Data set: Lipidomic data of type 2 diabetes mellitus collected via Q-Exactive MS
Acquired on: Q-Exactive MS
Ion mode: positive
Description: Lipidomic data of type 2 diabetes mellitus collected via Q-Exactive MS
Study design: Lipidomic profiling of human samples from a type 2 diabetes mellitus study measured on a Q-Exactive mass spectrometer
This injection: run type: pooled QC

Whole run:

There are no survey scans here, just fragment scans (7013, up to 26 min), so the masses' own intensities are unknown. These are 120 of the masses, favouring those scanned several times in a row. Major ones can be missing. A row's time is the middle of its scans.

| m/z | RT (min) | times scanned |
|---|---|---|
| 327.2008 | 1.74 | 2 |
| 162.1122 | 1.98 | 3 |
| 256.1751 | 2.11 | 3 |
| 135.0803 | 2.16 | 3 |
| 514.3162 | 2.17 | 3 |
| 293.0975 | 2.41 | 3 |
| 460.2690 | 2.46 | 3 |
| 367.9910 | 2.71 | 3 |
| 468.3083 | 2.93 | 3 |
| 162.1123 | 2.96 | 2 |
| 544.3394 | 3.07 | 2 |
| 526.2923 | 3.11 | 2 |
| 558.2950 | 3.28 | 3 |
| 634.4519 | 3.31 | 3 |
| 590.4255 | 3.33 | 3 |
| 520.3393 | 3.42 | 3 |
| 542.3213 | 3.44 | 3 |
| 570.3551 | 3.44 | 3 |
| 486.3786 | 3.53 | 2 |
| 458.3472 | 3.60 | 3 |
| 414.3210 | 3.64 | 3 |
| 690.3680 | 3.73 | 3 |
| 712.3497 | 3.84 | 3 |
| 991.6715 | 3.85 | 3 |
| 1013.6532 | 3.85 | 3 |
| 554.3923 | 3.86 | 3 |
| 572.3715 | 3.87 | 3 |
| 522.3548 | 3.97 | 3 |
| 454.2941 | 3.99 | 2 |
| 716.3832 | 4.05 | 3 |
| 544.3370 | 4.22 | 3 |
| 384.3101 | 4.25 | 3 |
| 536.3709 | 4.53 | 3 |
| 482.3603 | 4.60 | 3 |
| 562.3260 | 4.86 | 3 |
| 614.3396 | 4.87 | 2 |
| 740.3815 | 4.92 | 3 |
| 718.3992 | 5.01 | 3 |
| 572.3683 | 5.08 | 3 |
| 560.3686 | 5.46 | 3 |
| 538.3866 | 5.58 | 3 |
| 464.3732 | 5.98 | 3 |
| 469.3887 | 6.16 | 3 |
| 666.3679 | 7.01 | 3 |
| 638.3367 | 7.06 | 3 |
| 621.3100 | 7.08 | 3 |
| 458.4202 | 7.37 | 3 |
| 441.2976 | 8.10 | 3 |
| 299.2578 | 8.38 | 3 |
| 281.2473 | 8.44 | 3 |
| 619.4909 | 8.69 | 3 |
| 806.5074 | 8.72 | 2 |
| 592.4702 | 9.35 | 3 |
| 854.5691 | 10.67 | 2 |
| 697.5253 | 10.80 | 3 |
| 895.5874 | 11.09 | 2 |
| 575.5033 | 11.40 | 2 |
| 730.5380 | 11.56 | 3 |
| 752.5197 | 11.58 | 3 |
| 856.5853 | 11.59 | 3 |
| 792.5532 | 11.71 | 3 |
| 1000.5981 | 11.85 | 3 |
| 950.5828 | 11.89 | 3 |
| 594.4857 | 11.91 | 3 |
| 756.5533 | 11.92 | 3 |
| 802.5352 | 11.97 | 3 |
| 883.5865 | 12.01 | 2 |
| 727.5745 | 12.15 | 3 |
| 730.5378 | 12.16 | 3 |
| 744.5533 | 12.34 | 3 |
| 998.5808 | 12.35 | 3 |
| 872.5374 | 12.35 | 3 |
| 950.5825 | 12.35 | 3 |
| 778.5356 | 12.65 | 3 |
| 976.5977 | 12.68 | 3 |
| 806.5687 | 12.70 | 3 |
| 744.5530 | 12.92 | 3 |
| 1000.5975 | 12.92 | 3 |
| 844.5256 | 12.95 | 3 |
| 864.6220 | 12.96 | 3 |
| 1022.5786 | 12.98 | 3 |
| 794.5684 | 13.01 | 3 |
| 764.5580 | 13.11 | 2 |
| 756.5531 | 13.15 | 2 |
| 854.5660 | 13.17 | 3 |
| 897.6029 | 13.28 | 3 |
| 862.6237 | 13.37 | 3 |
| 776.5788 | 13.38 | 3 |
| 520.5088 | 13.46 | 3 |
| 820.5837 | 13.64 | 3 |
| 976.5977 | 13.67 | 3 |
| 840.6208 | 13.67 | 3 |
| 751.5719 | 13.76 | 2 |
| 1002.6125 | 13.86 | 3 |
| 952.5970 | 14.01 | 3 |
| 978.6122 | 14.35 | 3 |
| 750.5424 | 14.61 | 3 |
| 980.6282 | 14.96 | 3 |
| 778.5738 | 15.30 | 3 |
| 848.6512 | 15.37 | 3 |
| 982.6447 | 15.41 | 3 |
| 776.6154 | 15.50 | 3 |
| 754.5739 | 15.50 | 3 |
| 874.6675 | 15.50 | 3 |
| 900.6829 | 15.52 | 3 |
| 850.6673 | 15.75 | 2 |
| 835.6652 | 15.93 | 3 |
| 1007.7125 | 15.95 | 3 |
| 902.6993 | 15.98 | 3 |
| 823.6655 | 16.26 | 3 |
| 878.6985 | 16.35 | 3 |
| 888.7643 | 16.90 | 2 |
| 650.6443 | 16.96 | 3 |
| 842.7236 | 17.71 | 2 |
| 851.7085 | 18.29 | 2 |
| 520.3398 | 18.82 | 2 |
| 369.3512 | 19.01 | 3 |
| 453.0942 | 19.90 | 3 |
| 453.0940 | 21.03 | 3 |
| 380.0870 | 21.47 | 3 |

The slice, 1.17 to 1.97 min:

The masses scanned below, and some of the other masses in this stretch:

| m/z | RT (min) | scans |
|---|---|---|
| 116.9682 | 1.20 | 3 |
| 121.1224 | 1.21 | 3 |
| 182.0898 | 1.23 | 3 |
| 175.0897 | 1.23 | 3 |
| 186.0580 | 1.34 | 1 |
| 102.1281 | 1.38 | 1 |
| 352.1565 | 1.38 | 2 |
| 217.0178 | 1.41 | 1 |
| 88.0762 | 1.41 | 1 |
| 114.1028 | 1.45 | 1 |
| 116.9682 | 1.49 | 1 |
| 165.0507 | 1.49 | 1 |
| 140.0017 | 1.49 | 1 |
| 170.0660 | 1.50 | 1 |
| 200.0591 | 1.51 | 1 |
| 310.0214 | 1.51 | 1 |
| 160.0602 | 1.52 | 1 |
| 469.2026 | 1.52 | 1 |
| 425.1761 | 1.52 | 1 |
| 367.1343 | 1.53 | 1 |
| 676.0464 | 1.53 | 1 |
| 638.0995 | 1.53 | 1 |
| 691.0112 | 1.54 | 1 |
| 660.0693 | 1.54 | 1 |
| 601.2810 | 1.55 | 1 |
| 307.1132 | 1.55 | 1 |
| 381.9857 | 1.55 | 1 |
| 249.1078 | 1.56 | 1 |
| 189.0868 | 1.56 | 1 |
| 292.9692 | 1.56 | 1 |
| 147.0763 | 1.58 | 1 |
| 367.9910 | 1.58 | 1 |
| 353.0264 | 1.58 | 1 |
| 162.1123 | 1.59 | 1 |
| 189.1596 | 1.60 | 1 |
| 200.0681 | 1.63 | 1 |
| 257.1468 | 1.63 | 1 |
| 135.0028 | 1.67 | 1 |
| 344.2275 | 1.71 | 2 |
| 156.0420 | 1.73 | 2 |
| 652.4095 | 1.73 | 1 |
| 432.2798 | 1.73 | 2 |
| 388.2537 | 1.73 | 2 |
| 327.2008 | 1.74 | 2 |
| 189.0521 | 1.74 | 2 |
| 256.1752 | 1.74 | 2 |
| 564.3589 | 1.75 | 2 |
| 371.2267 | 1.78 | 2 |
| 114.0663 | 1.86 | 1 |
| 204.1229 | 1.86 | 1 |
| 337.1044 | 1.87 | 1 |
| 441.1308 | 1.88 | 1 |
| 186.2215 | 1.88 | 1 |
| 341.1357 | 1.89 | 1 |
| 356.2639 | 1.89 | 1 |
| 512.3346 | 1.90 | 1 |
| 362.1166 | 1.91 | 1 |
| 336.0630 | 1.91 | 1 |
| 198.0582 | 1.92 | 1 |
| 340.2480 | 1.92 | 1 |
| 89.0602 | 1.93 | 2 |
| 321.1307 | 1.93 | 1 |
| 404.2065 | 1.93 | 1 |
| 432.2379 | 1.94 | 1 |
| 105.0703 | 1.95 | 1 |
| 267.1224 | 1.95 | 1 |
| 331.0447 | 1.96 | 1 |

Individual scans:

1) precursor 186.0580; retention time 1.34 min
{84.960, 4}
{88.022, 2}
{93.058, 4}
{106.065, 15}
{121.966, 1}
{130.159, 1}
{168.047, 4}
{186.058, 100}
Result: Tentative composition C8H12NO2S+. Confidence 0.62.
Fragment ions:
- 88.022 C3H6NS+ (loss of C5H6O2)
- 93.058 C6H7N+•
- 106.065 C7H8N+ (loss of CH4O2S)
- 186.058 precursor

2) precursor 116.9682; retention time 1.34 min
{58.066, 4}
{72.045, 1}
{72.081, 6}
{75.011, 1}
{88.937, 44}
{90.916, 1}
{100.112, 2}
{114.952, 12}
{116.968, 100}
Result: Reads as inorganic or metal-containing ion. Confidence 0.80.

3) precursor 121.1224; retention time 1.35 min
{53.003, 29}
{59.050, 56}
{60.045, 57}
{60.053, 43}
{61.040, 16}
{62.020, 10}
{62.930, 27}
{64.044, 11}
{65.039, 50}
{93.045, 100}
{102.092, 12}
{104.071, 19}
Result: Unknown.

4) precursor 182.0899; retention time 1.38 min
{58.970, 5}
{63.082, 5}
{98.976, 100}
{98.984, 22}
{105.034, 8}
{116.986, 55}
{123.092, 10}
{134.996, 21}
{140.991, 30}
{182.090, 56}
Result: Tentative composition C6H13N3NaO2+. This ion alone may not settle the call. Much of the strong signal is not assigned to this ion.

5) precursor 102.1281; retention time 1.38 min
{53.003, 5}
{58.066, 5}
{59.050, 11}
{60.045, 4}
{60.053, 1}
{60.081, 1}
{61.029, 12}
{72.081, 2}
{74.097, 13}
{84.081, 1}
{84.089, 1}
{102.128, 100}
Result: Tentative composition C6H16N+.

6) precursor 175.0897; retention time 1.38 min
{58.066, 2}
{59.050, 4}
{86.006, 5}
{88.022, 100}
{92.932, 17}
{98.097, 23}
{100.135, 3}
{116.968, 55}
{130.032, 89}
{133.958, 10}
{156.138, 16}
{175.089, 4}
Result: C7H15N2OS+; most likely C7H14N2OS as [M+H]+. No structure assigned. Confidence 0.73.
Fragment ions:
- 86.006 C3H4NS+ (loss of C4H11NO)
- 88.022 C3H6NS+ (loss of C4H9NO)
- 98.097 C6H12N+ (loss of CH3NOS)
- 130.032 C5H8NOS+ (loss of C2H7N)
- 175.089 precursor
Structure candidates for C7H14N2OS [M+H]+, most likely first:
- 29% N,N-dimethylmorpholine-4-carbothioamide, CN(C)C(=S)N1CCOCC1
- 71% not listed

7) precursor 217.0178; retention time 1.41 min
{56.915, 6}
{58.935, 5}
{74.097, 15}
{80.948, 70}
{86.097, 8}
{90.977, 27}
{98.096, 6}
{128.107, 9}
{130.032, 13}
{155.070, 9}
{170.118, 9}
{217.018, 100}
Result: Reads as inorganic or metal-containing ion. A better scan would help confirm this. Confidence 0.78.

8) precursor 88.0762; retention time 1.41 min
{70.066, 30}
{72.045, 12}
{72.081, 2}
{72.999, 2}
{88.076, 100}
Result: C4H10NO+; most likely C4H9NO as [M+H]+. No structure assigned. Confidence 0.83.
Fragment ions:
- 70.066 C4H8N+ (loss of H2O)
- 72.045 C3H6NO+ (loss of CH4)
- 88.076 precursor

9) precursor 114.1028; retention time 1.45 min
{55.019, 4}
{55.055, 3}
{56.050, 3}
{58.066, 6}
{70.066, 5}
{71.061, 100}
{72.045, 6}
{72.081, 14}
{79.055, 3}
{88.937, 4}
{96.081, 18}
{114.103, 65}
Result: C5H12N3+; most likely C5H11N3 as [M+H]+. No structure assigned. Confidence 0.73.
Fragment ions:
- 58.066 C3H8N+ (loss of C2H4N2)
- 70.066 C4H8N+ (loss of CH4N2)
- 71.061 C3H7N2+ (loss of C2H5N)
- 72.081 C4H10N+ (loss of CH2N2)
- 114.103 precursor

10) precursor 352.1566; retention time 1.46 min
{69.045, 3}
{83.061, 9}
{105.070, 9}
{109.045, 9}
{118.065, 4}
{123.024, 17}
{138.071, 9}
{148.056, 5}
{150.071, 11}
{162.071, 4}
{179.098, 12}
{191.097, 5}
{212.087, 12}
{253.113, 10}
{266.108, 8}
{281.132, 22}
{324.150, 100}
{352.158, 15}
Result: By mass alone: 105.070 C8H9+, 83.061 C4H7N2+.

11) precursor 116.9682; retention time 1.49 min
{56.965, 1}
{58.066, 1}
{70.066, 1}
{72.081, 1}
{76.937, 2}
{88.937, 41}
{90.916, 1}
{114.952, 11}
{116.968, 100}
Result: Reads as inorganic or metal-containing ion. Confidence 0.80.

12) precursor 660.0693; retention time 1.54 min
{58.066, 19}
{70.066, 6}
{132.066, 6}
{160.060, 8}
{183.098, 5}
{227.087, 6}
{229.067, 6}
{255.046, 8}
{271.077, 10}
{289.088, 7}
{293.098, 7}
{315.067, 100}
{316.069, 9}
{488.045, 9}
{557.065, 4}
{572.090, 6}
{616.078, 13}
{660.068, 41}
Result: By mass alone: 132.066 C5H10NO3+, 70.066 C4H8N+.

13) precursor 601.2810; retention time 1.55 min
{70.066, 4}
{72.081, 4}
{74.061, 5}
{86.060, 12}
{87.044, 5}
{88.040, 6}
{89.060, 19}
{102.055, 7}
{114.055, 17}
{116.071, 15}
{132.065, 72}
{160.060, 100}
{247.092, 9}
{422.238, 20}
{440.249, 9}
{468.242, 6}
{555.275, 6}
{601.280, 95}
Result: By mass alone: 132.065 C5H10NO3+, 116.071 C5H10NO2+, 114.055 C5H8NO2+, 102.055 C4H8NO2+, 89.060 C4H9O2+, 88.040 C3H6NO2+, 87.044 C4H7O2+, 86.060 C4H8NO+. Possible markers: 89.060 (polyethylene glycol unit).

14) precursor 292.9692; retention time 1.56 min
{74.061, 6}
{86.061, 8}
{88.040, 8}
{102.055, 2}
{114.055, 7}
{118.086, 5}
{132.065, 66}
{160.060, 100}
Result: By mass alone: 88.040 C3H6NO2+, 86.061 C4H8NO+, 74.061 C3H8NO+.

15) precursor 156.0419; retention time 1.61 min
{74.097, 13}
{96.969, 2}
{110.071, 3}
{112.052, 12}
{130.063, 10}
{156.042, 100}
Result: Neutral losses: CO2 to 112.052, C3H9N to 96.969.

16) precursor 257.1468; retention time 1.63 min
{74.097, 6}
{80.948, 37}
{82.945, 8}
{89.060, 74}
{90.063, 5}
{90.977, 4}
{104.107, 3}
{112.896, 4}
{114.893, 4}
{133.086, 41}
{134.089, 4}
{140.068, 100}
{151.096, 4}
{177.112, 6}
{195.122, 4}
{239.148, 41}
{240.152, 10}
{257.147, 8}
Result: Composition C10H22N2NaO4+; not identified further. This ion alone may not settle the call. Confidence 0.94.
Fragment ions:
- 74.097 C4H12N+
- 89.060 C4H9O2+
- 133.086 C6H13O3+
- 140.068 C5H11NNaO2+
- 177.112 C8H17O4+ (loss of C2H5N2Na)
- 257.147 precursor

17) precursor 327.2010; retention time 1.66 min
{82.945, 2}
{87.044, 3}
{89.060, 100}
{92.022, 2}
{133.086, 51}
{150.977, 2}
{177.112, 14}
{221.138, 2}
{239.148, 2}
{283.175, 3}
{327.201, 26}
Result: C14H30O8, seen as [M+H]+; assigned to heptaethylene glycol, OCCOCCOCCOCCOCCOCCOCCO. Confidence 0.98. Class: Organooxygen compounds.
Fragment ions:
- 89.060 C4H9O2+ from *CCOCCO
- 133.086 C6H13O3+ from *CCOCCOCCO
- 177.112 C8H17O4+ from *CCOCCOCCOCCO
- 327.201 precursor
Structure candidates for C14H30O8 [M+H]+, most likely first:
- 98% heptaethylene glycol, OCCOCCOCCOCCOCCOCCOCCO
- 2% not listed

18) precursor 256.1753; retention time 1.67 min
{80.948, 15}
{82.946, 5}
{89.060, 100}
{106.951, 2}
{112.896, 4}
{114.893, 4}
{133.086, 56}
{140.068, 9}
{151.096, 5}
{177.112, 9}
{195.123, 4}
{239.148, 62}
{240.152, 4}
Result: C10H22O6, seen as [M+NH4]+; assigned to pentaethylene glycol, OCCOCCOCCOCCOCCO. Confidence 0.90. Class: Organooxygen compounds.
Fragment ions:
- 89.060 C4H9O2+ from *CCOCCO
- 133.086 C6H13O3+ from *CCOCCOCCO
- 151.096 C6H15O4+ from *OCCOCCOCCO
- 177.112 C8H17O4+ from *CCOCCOCCOCCO
Structure candidates for C10H22O6 [M+NH4]+, most likely first:
- 90% pentaethylene glycol, OCCOCCOCCOCCOCCO
- 10% not listed

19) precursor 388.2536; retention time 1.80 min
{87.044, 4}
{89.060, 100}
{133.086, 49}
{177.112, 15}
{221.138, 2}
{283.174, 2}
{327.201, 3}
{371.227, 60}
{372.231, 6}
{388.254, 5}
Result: C16H34O9, seen as [M+NH4]+; assigned to Octaethylene glycol, OCCOCCOCCOCCOCCOCCOCCOCCO. Confidence 0.92. Class: Organooxygen compounds.
Fragment ions:
- 87.044 C4H7O2+
- 89.060 C4H9O2+ from *CCOCCO
- 133.086 C6H13O3+ from *CCOCCOCCO
- 177.112 C8H17O4+ from *CCOCCOCCOCCO
- 388.254 precursor
Structure candidates for C16H34O9 [M+NH4]+, most likely first:
- 92% Octaethylene glycol, OCCOCCOCCOCCOCCOCCOCCOCCO
- 8% not listed

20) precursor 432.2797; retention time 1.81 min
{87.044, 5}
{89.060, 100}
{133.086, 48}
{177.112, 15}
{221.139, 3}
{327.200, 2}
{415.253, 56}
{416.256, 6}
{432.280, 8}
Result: [M+NH4]+ of C18H38O10; best candidate, uncertain: Nonaethylene glycol, OCCOCCOCCOCCOCCOCCOCCOCCOCCO. Confidence 0.70. Class: Organooxygen compounds.
Fragment ions:
- 87.044 C4H7O2+
- 89.060 C4H9O2+
- 133.086 C6H13O3+
- 177.112 C8H17O4+
- 432.280 precursor
Structure candidates for C18H38O10 [M+NH4]+, most likely first:
- 70% Nonaethylene glycol, OCCOCCOCCOCCOCCOCCOCCOCCOCCO
- 30% not listed

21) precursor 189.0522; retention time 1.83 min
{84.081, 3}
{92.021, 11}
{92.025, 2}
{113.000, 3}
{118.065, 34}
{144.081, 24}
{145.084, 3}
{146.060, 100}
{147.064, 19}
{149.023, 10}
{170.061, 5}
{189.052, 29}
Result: Tentative composition C9H10NaO3+. This ion alone may not settle the call. Much of the strong signal is not assigned to this ion.

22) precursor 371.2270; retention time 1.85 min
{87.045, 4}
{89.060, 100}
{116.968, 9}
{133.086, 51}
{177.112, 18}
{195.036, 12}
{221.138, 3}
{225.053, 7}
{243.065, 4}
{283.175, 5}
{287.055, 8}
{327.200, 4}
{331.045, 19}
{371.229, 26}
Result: Appears at about the same time as scan 19, and the two masses fit one molecule, C16H34O9, as [M+NH4]+ there and [M+H]+ here. Without that clue: C20H27N5O2, seen as [M+H]+; assigned to Cilostazol, O=C1CCc2cc(OCCCCc3nnnn3C3CCCCC3)ccc2N1. Confidence 0.91. Class: Quinolines and derivatives. What was isolated is the M+1 isotope of that ion.

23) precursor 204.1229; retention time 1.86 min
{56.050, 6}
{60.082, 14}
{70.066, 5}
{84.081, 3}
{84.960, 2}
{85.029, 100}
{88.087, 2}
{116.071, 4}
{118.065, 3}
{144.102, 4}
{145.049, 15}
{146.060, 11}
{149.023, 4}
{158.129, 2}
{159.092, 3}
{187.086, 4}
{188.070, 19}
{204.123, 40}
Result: Composition C9H18NO4+; not identified further. Confidence 1.00. Class: Carboxylic acids and derivatives.
Fragment ions:
- 56.050 C3H6N+
- 60.082 C3H10N+
- 70.066 C4H8N+
- 85.029 C4H5O2+
- 145.049 C6H9O4+ (loss of C3H9N)
- 204.123 precursor

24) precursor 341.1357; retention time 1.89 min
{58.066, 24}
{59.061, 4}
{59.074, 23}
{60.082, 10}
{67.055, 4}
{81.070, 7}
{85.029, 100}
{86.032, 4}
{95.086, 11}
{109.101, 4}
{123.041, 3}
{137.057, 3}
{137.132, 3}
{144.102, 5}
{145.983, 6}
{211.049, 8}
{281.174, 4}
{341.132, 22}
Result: By mass alone: 95.086 C7H11+, 85.029 C4H5O2+, 81.070 C6H9+. Possible markers: 85.029 (the acylcarnitine marker).

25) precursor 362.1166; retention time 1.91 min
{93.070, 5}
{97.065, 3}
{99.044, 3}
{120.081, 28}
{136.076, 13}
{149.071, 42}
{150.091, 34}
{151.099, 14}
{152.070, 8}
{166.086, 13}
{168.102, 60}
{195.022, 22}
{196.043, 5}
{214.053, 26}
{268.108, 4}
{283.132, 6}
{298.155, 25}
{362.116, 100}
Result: C17H19N3O4S, seen as [M+H]+; assigned to Omeprazole sulfone, COc1ccc2nc(S(=O)(=O)Cc3ncc(C)c(OC)c3C)[nH]c2c1. Confidence 0.93. Class: Benzimidazoles.
Fragment ions:
- 93.070 C7H9+
- 97.065 C6H9O+
- 99.044 C5H7O2+
- 120.081 C8H10N+
- 136.076 C8H10NO+ from *c1ncc(C)c(OC)c1C
- 149.071 C8H9N2O+ from *c1nc2ccc(OC)cc2[nH]1
- 150.091 C9H12NO+ from *Cc1ncc(C)c(OC)c1C
- 151.099 C9H13NO+•
- 152.070 C8H10NO2+
- 166.086 C9H12NO2+
- 168.102 C9H14NO2+
- 195.022 C8H7N2O2S+
- 196.043 C9H10NO2S+
- 268.108 C15H14N3O2+ (loss of C2H6O2S)
- 283.132 C16H17N3O2+•
- 362.116 precursor
Structure candidates for C17H19N3O4S [M+H]+, most likely first:
- 93% Omeprazole sulfone, COc1ccc2nc(S(=O)(=O)Cc3ncc(C)c(OC)c3C)[nH]c2c1
- 7% not listed

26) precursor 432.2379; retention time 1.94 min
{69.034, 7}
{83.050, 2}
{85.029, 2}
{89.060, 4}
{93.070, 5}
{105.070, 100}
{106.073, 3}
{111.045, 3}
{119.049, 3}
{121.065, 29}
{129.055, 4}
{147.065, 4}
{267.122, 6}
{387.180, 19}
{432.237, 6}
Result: Tentative composition C24H34NO6+. Confidence 0.85.
Fragment ions:
- 69.034 C4H5O+
- 93.070 C7H9+
- 105.070 C8H9+
- 121.065 C8H9O+
- 432.237 precursor

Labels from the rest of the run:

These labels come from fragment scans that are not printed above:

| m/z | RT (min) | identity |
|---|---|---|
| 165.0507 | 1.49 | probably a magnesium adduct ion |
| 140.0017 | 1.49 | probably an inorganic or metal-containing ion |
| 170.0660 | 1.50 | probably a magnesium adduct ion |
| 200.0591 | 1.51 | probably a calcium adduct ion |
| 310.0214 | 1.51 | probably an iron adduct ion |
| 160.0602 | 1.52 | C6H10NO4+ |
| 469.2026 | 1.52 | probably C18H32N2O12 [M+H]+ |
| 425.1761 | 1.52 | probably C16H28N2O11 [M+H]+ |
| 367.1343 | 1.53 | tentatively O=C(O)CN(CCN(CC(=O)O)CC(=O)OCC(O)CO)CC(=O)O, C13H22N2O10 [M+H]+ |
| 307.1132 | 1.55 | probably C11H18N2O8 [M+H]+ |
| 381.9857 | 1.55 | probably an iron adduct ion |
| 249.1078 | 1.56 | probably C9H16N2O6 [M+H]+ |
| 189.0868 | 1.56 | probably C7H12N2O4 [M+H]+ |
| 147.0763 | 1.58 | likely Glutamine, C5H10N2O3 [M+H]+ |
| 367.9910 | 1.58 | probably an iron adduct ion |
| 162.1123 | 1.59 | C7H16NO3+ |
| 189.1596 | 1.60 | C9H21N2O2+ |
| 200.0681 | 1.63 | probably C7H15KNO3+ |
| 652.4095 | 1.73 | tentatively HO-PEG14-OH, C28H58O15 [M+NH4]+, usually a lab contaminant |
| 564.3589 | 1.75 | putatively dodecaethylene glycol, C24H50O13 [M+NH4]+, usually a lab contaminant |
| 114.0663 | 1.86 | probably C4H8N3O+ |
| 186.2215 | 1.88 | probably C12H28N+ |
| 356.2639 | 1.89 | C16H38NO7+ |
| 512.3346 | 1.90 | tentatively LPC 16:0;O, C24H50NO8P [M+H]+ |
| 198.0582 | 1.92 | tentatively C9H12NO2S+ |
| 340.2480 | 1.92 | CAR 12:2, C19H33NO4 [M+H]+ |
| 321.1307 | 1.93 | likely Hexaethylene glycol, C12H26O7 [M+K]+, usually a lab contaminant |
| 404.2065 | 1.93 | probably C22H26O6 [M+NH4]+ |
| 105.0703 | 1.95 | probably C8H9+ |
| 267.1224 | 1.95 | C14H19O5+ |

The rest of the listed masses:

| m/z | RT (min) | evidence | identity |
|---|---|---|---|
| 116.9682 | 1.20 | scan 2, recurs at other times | probably an inorganic or metal-containing ion (perhaps background, or a peak's tail) |
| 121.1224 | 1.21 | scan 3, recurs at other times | no label (perhaps background, or a peak's tail) |
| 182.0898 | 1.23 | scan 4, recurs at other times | tentatively C6H13N3NaO2+ (the spectrum may be mixed) (perhaps background, or a peak's tail) |
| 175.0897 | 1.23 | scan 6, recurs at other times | probably C7H14N2OS [M+H]+ (perhaps background, or a peak's tail) |
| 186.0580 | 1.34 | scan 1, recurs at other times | tentatively C8H12NO2S+ (perhaps background, or a peak's tail) |
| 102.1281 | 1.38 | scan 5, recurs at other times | tentatively C6H16N+ (perhaps background, or a peak's tail) |
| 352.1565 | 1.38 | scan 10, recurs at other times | no label (perhaps background, or a peak's tail) |
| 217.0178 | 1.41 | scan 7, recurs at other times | probably an inorganic or metal-containing ion (perhaps background, or a peak's tail) |
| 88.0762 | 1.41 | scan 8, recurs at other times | probably C4H9NO [M+H]+ (perhaps background, or a peak's tail) |
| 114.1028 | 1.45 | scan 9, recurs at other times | probably C5H11N3 [M+H]+ (perhaps background, or a peak's tail) |
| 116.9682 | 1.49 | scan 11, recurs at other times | probably an inorganic or metal-containing ion (perhaps background, or a peak's tail) |
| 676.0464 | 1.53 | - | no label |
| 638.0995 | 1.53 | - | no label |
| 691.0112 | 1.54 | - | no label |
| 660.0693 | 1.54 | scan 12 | no label |
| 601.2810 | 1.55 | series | probably a PEG-type polymer or detergent, one of a series with steps of C2H4O |
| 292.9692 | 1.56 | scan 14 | no label |
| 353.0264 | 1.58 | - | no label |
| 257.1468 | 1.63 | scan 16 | probably C10H22N2NaO4+ |
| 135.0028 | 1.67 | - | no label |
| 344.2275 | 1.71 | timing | probably [M+NH4]+ of the molecule that gives 327.2008 (heptaethylene glycol), usually a lab contaminant |
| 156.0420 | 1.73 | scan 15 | no label |
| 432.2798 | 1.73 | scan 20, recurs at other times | tentatively Nonaethylene glycol, C18H38O10 [M+NH4]+, usually a lab contaminant (perhaps background, or a peak's tail) |
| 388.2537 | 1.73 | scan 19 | Octaethylene glycol, C16H34O9 [M+NH4]+, usually a lab contaminant |
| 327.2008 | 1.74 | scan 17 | heptaethylene glycol, C14H30O8 [M+H]+, usually a lab contaminant |
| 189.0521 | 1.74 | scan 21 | tentatively C9H10NaO3+ (the spectrum may be mixed) |
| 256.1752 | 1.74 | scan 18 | pentaethylene glycol, C10H22O6 [M+NH4]+, usually a lab contaminant |
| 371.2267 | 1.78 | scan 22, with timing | probably [M+H]+ of the molecule that gives 388.2537 (Octaethylene glycol), usually a lab contaminant |
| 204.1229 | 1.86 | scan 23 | C9H18NO4+ |
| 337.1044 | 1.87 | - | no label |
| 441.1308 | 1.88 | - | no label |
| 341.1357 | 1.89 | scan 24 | no label |
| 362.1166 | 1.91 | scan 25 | Omeprazole sulfone, C17H19N3O4S [M+H]+ |
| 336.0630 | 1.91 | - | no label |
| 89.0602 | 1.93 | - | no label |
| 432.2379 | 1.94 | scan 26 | tentatively C24H34NO6+ |
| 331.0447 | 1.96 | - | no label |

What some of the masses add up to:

- At 1.73 min, 2 masses probably come from one molecule, Octaethylene glycol (C16H34O9), usually a lab contaminant: 388.2537 [M+NH4]+ and 371.2267 [M+H]+.
- At 1.74 min, 2 masses probably come from one molecule, heptaethylene glycol (C14H30O8), usually a lab contaminant: 327.2008 [M+H]+ and 344.2275 [M+NH4]+.